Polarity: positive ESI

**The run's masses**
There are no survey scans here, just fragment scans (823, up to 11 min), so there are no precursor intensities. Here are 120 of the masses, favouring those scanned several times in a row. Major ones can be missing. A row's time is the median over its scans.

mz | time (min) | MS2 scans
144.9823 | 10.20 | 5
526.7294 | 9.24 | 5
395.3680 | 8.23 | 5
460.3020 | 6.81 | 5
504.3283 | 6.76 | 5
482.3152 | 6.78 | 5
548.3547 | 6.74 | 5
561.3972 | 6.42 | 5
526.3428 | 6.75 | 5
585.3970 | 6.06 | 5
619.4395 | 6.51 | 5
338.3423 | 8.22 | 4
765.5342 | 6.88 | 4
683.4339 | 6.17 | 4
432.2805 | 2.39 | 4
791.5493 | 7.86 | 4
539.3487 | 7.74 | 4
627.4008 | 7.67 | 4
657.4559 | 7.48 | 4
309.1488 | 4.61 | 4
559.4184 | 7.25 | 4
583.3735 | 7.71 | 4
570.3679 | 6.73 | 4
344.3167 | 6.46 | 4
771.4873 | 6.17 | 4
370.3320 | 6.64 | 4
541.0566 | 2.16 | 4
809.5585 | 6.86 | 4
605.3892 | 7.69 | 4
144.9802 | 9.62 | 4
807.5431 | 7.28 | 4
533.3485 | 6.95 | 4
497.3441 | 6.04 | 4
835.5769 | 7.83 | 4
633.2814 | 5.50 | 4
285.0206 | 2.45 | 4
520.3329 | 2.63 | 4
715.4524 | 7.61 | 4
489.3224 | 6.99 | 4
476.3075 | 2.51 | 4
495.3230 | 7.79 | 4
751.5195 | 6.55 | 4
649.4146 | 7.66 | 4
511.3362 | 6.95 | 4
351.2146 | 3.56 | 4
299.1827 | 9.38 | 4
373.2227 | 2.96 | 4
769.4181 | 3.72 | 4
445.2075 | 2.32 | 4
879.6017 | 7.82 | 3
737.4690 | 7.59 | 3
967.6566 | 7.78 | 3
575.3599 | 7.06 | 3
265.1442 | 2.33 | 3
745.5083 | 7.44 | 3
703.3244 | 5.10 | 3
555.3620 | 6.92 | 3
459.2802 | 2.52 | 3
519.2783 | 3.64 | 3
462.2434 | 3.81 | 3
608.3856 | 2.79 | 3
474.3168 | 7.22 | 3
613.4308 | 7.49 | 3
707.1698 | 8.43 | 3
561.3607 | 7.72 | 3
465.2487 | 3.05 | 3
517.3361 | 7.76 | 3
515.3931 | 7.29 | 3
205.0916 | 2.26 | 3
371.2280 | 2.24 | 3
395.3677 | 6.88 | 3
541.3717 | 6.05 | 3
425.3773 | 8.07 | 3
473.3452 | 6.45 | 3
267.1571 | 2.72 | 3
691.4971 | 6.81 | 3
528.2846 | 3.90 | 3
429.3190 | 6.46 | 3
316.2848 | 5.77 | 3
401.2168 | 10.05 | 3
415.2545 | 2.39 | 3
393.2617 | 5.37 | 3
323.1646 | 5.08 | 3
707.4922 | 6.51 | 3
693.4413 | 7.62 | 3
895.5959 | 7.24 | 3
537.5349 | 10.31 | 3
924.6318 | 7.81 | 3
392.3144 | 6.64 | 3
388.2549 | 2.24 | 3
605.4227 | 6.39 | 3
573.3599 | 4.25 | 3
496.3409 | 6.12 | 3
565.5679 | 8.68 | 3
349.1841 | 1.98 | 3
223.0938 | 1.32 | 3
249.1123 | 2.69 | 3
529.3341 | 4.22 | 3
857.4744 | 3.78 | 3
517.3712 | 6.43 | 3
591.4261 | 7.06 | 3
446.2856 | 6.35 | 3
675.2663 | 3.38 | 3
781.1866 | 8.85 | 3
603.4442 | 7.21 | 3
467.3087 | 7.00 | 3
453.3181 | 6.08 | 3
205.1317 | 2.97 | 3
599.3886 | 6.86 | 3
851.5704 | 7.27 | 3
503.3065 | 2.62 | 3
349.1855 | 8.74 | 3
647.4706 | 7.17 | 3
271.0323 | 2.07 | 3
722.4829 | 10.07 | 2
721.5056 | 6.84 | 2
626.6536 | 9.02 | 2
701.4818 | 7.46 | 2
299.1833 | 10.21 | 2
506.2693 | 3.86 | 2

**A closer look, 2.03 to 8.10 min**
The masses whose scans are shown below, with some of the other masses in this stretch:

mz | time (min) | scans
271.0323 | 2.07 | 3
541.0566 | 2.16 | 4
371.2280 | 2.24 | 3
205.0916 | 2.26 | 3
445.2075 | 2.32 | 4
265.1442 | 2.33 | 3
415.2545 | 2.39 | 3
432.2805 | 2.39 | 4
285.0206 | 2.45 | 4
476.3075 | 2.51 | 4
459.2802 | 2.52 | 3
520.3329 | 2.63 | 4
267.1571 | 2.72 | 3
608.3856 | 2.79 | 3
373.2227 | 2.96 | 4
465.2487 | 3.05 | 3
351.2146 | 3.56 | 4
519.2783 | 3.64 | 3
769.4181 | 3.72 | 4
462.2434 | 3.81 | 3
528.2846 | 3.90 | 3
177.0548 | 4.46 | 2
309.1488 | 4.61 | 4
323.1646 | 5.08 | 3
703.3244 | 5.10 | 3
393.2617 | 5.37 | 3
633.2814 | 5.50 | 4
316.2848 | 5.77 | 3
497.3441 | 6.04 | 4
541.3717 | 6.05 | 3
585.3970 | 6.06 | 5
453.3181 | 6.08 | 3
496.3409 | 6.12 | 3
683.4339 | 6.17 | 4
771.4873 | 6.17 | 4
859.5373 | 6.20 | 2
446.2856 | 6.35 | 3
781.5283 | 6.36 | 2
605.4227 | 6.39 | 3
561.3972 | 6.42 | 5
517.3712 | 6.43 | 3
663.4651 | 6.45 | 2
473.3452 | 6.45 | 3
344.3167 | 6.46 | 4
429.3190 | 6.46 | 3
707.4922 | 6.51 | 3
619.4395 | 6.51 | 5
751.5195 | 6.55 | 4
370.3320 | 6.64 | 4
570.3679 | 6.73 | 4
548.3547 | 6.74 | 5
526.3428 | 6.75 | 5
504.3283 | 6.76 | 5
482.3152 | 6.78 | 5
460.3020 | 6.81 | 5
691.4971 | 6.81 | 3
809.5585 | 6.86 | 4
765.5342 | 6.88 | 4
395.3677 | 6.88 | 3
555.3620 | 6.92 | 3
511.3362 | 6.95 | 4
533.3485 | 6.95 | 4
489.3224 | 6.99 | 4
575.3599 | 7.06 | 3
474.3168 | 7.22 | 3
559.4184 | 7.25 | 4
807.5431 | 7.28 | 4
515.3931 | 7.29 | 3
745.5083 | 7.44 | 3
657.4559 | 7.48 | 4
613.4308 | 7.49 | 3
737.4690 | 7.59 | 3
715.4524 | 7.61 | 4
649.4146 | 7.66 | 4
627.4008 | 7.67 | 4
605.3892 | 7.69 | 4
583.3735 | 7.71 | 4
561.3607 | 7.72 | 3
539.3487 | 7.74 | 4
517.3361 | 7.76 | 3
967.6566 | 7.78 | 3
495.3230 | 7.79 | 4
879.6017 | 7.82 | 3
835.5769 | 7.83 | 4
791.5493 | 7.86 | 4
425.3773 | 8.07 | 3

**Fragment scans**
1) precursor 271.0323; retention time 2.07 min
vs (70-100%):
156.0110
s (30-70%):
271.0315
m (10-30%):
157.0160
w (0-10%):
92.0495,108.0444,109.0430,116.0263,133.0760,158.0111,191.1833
C9H10N4O2S2, seen as [M+H]+. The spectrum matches sulfamethizole, Cc1nnc(NS(=O)(=O)c2ccc(N)cc2)s1 (MSI level 2). (Benzenoids > Benzene and substituted derivatives).
Assigned peaks: 92.0495 C6H6N+ from *c1ccc(N)cc1; 108.0444 C6H6NO+ loss of C3H5N3OS2; 156.0110 C6H6NO2S+ from *S(=O)(=O)c1ccc(N)cc1; 271.0315 precursor

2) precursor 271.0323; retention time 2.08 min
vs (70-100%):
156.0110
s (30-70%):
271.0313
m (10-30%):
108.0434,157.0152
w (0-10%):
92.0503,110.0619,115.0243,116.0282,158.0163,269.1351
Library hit: sulfamethizole; C9H10N4O2S2; [M+H]+; Cc1nnc(NS(=O)(=O)c2ccc(N)cc2)s1. Compound class: Benzene and substituted derivatives.
Assigned peaks: 108.0434 C6H6NO+ loss of C3H5N3OS2; 116.0282 C3H6N3S+ loss of C6H5NO2S; 156.0110 C6H6NO2S+ from *S(=O)(=O)c1ccc(N)cc1; 271.0313 precursor

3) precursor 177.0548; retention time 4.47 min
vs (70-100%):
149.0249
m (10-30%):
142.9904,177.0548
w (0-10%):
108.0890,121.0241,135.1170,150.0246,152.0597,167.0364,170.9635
The ion is C10H9O3+. This scan alone may not settle the call. Some main peaks are unassigned, so the spectrum may be mixed.

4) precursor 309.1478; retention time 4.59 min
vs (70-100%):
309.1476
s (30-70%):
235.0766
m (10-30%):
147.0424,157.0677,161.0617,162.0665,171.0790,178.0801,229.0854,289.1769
The ion is C20H21O3+. This scan alone may not settle the call.

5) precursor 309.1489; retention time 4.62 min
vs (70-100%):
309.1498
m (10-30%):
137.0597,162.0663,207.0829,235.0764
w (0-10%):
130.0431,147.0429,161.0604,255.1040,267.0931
The ion is C20H21O3+. This scan alone may not settle the call.

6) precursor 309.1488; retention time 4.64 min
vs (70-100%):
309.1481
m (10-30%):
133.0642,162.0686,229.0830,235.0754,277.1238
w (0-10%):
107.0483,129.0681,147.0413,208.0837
The ion is C20H21O3+. This scan alone may not settle the call.

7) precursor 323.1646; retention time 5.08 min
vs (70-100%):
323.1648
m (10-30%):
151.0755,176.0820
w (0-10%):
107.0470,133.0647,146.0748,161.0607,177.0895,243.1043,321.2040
Tentative composition C21H23O3+. This scan alone may not settle the call.

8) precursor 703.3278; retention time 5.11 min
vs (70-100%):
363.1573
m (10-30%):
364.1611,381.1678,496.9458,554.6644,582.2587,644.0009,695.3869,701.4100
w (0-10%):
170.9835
Tentative formulas, best first: C39H45F2N4O6+, score 0.84. If right, neutral C39H44F2N4O6, [M+H]+.

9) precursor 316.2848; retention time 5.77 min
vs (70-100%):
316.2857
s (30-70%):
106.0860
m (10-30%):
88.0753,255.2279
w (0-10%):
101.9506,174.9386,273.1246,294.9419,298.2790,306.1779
[M+H]+ of C18H37NO3; a weak lead is N,N-bis(2-hydroxyethyl)tetradecanamide, CCCCCCCCCCCCCC(=O)N(CCO)CCO or something close to it. This scan alone may not settle the call. Estimated probability 0.62.
Assigned peaks: 88.0753 C4H10NO+; 106.0860 C4H12NO2+; 316.2857 precursor

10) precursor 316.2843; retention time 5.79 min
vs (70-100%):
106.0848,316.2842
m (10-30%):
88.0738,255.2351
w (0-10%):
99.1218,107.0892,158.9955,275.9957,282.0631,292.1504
The ion is C18H38NO3+. This scan alone may not settle the call.

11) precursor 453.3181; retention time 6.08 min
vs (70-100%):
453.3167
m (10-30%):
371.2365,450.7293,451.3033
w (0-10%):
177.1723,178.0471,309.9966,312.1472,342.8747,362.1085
Tentative composition C24H46NaO6+. This scan alone may not settle the call.

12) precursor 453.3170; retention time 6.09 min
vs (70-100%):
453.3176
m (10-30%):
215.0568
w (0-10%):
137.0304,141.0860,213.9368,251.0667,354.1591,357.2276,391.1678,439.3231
Tentative composition C24H46NaO6+. This scan alone may not settle the call.

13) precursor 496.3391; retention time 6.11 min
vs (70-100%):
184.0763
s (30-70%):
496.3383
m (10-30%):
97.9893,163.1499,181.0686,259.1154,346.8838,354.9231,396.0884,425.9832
Tentative composition C24H51NO7P+.

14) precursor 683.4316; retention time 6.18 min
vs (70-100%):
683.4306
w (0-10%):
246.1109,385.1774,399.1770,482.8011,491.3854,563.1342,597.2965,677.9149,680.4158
Tentative composition C35H64NaO11+. Another ion of the same compound would help confirm this.

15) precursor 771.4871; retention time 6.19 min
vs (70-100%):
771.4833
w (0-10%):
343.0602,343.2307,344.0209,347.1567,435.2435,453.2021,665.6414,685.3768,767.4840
Tentative composition C41H71O13+. This scan alone may not settle the call.

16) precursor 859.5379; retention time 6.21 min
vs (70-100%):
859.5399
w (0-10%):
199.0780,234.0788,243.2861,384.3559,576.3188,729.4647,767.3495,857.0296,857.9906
Tentative composition C43H80NaO15+. This scan alone may not settle the call.

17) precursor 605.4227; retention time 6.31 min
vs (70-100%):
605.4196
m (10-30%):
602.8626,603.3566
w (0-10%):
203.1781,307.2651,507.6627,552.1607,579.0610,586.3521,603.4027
Tentative composition C30H62NaO10+. This scan alone may not settle the call.

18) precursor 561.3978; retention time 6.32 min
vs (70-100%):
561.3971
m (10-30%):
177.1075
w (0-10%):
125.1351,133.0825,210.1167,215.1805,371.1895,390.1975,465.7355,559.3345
Tentative composition C28H58NaO9+. This scan alone may not settle the call.

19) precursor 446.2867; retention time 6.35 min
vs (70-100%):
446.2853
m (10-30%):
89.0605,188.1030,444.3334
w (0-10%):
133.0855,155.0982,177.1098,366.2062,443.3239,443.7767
Fragments with one fitting formula: 133.0855 C6H13O3+. Often a marker: 133.0855 (polyethylene glycol unit); isomers are possible.

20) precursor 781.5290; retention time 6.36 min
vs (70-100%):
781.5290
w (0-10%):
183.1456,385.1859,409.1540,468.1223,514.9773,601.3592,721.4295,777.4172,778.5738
Tentative composition C38H78NaO14+. Another ion of the same compound would help confirm this.

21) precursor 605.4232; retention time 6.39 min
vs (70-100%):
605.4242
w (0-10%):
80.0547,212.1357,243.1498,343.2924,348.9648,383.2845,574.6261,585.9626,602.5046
Tentative composition C30H62NaO10+. This scan alone may not settle the call.

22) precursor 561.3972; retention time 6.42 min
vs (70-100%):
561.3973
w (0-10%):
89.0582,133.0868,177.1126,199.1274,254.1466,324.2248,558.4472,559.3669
Tentative composition C28H58NaO9+. This scan alone may not settle the call.

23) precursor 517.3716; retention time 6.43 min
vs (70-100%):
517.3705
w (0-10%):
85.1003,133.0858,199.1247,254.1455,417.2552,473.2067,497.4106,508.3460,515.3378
[M+Na]+ of C26H54O8; a weak lead is Dodecylheptaglycol, CCCCCCCCCCCCOCCOCCOCCOCCOCCOCCOCCO or something close to it.

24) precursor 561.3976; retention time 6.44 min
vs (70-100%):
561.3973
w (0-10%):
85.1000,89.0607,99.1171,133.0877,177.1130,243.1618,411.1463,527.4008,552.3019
Tentative composition C28H58NaO9+. This scan alone may not settle the call.

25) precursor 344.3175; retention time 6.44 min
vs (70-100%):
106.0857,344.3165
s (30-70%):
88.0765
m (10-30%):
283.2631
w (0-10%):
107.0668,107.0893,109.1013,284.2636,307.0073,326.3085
The ion is C20H42NO3+. This scan alone may not settle the call. Estimated probability 0.95.
Candidates for C20H41NO3 [M+H]+, with the chance of each: N,N-bis(2-hydroxyethyl)hexadecanamide, CCCCCCCCCCCCCCCC(=O)N(CCO)CCO 0.18; none of these 0.82
Assigned peaks: 88.0765 C4H10NO+; 106.0857 C4H12NO2+; 283.2631 C18H35O2+ loss of C2H7NO; 344.3165 precursor

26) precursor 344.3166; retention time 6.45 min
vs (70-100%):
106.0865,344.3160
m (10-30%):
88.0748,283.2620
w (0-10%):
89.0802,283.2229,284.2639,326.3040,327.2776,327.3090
[M+H]+ of C20H41NO3; probably N,N-bis(2-hydroxyethyl)hexadecanamide, CCCCCCCCCCCCCCCC(=O)N(CCO)CCO or a near isomer. Estimated probability 0.78. Likely class: Fatty Acyls.
Assigned peaks: 88.0748 C4H10NO+; 106.0865 C4H12NO2+; 283.2620 C18H35O2+ loss of C2H7NO; 326.3040 C20H40NO2+ loss of H2O; 344.3160 precursor

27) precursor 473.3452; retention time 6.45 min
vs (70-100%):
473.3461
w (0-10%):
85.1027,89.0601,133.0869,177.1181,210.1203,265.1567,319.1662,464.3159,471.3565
Likely formula C24H50O7 ([M+Na]+, ion C24H50NaO7+).

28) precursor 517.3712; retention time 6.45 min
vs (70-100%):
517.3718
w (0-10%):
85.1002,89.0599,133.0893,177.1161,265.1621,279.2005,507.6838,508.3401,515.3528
Tentative composition C26H54NaO8+.

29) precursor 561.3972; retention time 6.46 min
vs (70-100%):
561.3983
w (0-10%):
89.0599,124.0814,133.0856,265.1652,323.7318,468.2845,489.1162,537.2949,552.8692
Likely formula C28H58O9 ([M+Na]+, ion C28H58NaO9+).

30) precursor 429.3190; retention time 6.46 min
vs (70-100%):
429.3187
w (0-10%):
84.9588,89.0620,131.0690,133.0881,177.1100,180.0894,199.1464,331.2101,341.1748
Tentative composition C22H46NaO6+. This scan alone may not settle the call.

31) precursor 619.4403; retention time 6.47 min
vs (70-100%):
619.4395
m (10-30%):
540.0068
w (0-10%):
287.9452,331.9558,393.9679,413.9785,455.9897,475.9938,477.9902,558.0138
Tentative composition C31H64NaO10+. Another ion of the same compound would help confirm this.

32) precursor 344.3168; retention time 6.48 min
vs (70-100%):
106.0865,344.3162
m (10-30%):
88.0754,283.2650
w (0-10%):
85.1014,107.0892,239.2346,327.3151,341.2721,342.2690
The ion is C20H42NO3+. This scan alone may not settle the call. Estimated probability 0.98.
Candidates for C20H41NO3 [M+H]+, with the chance of each: N,N-bis(2-hydroxyethyl)hexadecanamide, CCCCCCCCCCCCCCCC(=O)N(CCO)CCO 0.18; none of these 0.82
Assigned peaks: 88.0754 C4H10NO+; 106.0865 C4H12NO2+; 344.3162 precursor

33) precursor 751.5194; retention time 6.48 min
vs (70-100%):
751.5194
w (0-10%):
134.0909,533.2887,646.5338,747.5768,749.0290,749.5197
Tentative composition C43H77O6P2+. This scan alone may not settle the call.

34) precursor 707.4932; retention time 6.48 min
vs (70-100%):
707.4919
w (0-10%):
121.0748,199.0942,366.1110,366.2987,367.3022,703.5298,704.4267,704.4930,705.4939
Tentative composition C46H69NaO2P+. This scan alone may not settle the call.

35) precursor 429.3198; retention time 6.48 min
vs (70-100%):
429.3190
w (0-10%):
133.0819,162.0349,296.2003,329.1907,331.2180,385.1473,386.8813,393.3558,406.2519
Tentative composition C22H46NaO6+. This scan alone may not settle the call.

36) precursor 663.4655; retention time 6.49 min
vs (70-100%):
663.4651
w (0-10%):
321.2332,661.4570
The ion is C33H68NaO11+. Another ion of the same compound would help confirm this.

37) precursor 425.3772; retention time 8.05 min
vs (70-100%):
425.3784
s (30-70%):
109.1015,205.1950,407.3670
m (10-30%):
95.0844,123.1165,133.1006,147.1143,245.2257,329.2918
The ion is C30H49O+. Estimated probability 1.00. Likely class: Prenol lipids.
Candidates for C30H52O3 [M+H-2H2O]+, with the chance of each: Protopanaxadiol, CC(C)=CCCC(C)(O)C1CCC2(C)C1C(O)CC1C3(C)CCC(O)C(C)(C)C3CCC12C 0.26; none of these 0.74
Assigned peaks: 95.0844 C7H11+; 109.1015 C8H13+; 123.1165 C9H15+; 133.1006 C10H13+; 205.1950 C15H25+; 245.2257 C18H29+ loss of C12H20O; 407.3670 C30H47+ loss of H2O; 425.3784 precursor

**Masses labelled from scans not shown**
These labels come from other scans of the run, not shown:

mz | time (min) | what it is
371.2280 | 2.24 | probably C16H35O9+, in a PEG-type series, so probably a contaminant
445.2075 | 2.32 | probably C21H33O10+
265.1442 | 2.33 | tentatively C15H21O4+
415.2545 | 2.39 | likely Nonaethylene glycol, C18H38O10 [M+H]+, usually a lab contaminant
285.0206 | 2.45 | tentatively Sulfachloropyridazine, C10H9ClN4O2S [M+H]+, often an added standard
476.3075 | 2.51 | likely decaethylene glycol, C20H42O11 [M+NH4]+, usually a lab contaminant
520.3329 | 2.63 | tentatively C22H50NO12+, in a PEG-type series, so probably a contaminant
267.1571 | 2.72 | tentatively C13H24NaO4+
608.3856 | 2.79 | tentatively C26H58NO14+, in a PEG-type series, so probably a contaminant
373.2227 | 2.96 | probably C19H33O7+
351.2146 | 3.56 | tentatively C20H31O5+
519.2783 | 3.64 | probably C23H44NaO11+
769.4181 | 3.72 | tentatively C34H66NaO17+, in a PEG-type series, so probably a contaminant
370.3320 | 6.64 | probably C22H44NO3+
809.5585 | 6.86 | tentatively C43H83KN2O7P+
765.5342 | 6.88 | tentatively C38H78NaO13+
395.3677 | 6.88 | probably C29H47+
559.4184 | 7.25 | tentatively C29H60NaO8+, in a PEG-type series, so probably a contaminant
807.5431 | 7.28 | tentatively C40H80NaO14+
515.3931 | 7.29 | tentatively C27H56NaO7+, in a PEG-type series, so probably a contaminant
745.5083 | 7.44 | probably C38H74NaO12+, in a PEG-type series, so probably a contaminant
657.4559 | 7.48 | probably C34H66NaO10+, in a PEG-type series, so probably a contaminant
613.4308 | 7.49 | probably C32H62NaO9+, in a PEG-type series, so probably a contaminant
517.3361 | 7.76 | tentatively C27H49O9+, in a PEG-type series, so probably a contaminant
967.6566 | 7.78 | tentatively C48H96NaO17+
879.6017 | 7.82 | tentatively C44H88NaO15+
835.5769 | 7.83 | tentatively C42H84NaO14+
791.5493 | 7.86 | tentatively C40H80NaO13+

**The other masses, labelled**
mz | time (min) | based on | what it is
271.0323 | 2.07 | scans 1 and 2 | putatively sulfamethizole, C9H10N4O2S2 [M+H]+, often an added standard
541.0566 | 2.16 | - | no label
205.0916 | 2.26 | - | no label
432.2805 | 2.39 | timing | probably [M+NH4]+ of the molecule that gives 415.2545 (likely Nonaethylene glycol), usually a lab contaminant
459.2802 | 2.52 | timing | probably [M+H]+ of the molecule that gives 476.3075 (likely decaethylene glycol), usually a lab contaminant
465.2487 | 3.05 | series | likely a PEG-type polymer or detergent, one of a series with steps of C2H4O
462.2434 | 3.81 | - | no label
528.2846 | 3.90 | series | likely a PEG-type polymer or detergent, one of a series with steps of C2H4O
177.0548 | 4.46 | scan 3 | probably C10H9O3+ (the spectrum may be mixed)
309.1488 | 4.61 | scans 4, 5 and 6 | probably C20H21O3+
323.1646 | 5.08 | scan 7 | tentatively C21H23O3+
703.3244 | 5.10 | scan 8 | no label
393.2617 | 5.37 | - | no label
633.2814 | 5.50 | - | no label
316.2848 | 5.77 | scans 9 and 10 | tentatively N,N-bis(2-hydroxyethyl)tetradecanamide or an isomer, C18H37NO3 [M+H]+, usually a lab contaminant
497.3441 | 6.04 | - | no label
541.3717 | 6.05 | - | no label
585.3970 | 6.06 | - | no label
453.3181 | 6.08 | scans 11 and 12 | tentatively C24H46NaO6+
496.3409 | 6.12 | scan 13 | tentatively C24H51NO7P+
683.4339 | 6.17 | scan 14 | tentatively C35H64NaO11+, in a PEG-type series, so probably a contaminant
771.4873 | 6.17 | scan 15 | tentatively C41H71O13+, in a PEG-type series, so probably a contaminant
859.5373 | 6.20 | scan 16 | tentatively C43H80NaO15+, in a PEG-type series, so probably a contaminant
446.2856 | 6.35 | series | likely a PEG-type polymer or detergent, one of a series with steps of C2H4O
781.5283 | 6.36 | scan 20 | tentatively C38H78NaO14+
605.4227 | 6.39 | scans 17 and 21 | tentatively C30H62NaO10+, in a PEG-type series, so probably a contaminant
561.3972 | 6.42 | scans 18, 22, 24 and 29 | probably C28H58O9 [M+Na]+, in a PEG-type series, so probably a contaminant
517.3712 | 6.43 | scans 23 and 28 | tentatively Dodecylheptaglycol or an isomer, C26H54O8 [M+Na]+, usually a lab contaminant
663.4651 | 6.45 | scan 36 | probably C33H68NaO11+
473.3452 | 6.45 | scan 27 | probably C24H50O7 [M+Na]+, in a PEG-type series, so probably a contaminant
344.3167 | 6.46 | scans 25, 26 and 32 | likely N,N-bis(2-hydroxyethyl)hexadecanamide or an isomer, C20H41NO3 [M+H]+, usually a lab contaminant
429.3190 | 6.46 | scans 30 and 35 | tentatively C22H46NaO6+, in a PEG-type series, so probably a contaminant
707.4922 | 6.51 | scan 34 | tentatively C46H69NaO2P+
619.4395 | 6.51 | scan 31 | tentatively C31H64NaO10+
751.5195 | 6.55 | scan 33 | tentatively C43H77O6P2+
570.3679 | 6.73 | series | likely a PEG-type polymer or detergent, one of a series with steps of C2H4O
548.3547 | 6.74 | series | likely a PEG-type polymer or detergent, one of a series with steps of C2H4O
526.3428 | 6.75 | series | likely a PEG-type polymer or detergent, one of a series with steps of C2H4O
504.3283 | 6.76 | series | likely a PEG-type polymer or detergent, one of a series with steps of C2H4O
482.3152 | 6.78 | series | likely a PEG-type polymer or detergent, one of a series with steps of C2H4O
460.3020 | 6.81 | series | likely a PEG-type polymer or detergent, one of a series with steps of C2H4O
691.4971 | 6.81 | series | likely a PEG-type polymer or detergent, one of a series with steps of C2H4O
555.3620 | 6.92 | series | likely a PEG-type polymer or detergent, one of a series with steps of C2H4O
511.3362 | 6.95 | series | likely a PEG-type polymer or detergent, one of a series with steps of C2H4O
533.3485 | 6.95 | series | likely a PEG-type polymer or detergent, one of a series with steps of C2H4O
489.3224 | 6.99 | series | likely a PEG-type polymer or detergent, one of a series with steps of C2H4O
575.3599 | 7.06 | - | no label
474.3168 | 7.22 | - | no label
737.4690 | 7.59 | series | likely a PEG-type polymer or detergent, one of a series with steps of C2H4O
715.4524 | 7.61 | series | likely a PEG-type polymer or detergent, one of a series with steps of C2H4O
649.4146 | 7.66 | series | likely a PEG-type polymer or detergent, one of a series with steps of C2H4O
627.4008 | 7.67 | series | likely a PEG-type polymer or detergent, one of a series with steps of C2H4O
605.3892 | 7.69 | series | likely a PEG-type polymer or detergent, one of a series with steps of C2H4O
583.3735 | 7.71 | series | likely a PEG-type polymer or detergent, one of a series with steps of C2H4O
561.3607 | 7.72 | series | likely a PEG-type polymer or detergent, one of a series with steps of C2H4O
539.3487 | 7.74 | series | likely a PEG-type polymer or detergent, one of a series with steps of C2H4O
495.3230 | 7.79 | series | likely a PEG-type polymer or detergent, one of a series with steps of C2H4O
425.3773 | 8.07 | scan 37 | C30H49O+

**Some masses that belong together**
- At 2.39 min, 2 masses probably come from one molecule, likely Nonaethylene glycol (C18H38O10), usually a lab contaminant: 415.2545 [M+H]+ and 432.2805 [M+NH4]+.
- At 2.51 min, 2 masses probably come from one molecule, likely decaethylene glycol (C20H42O11), usually a lab contaminant: 476.3075 [M+NH4]+ and 459.2802 [M+H]+.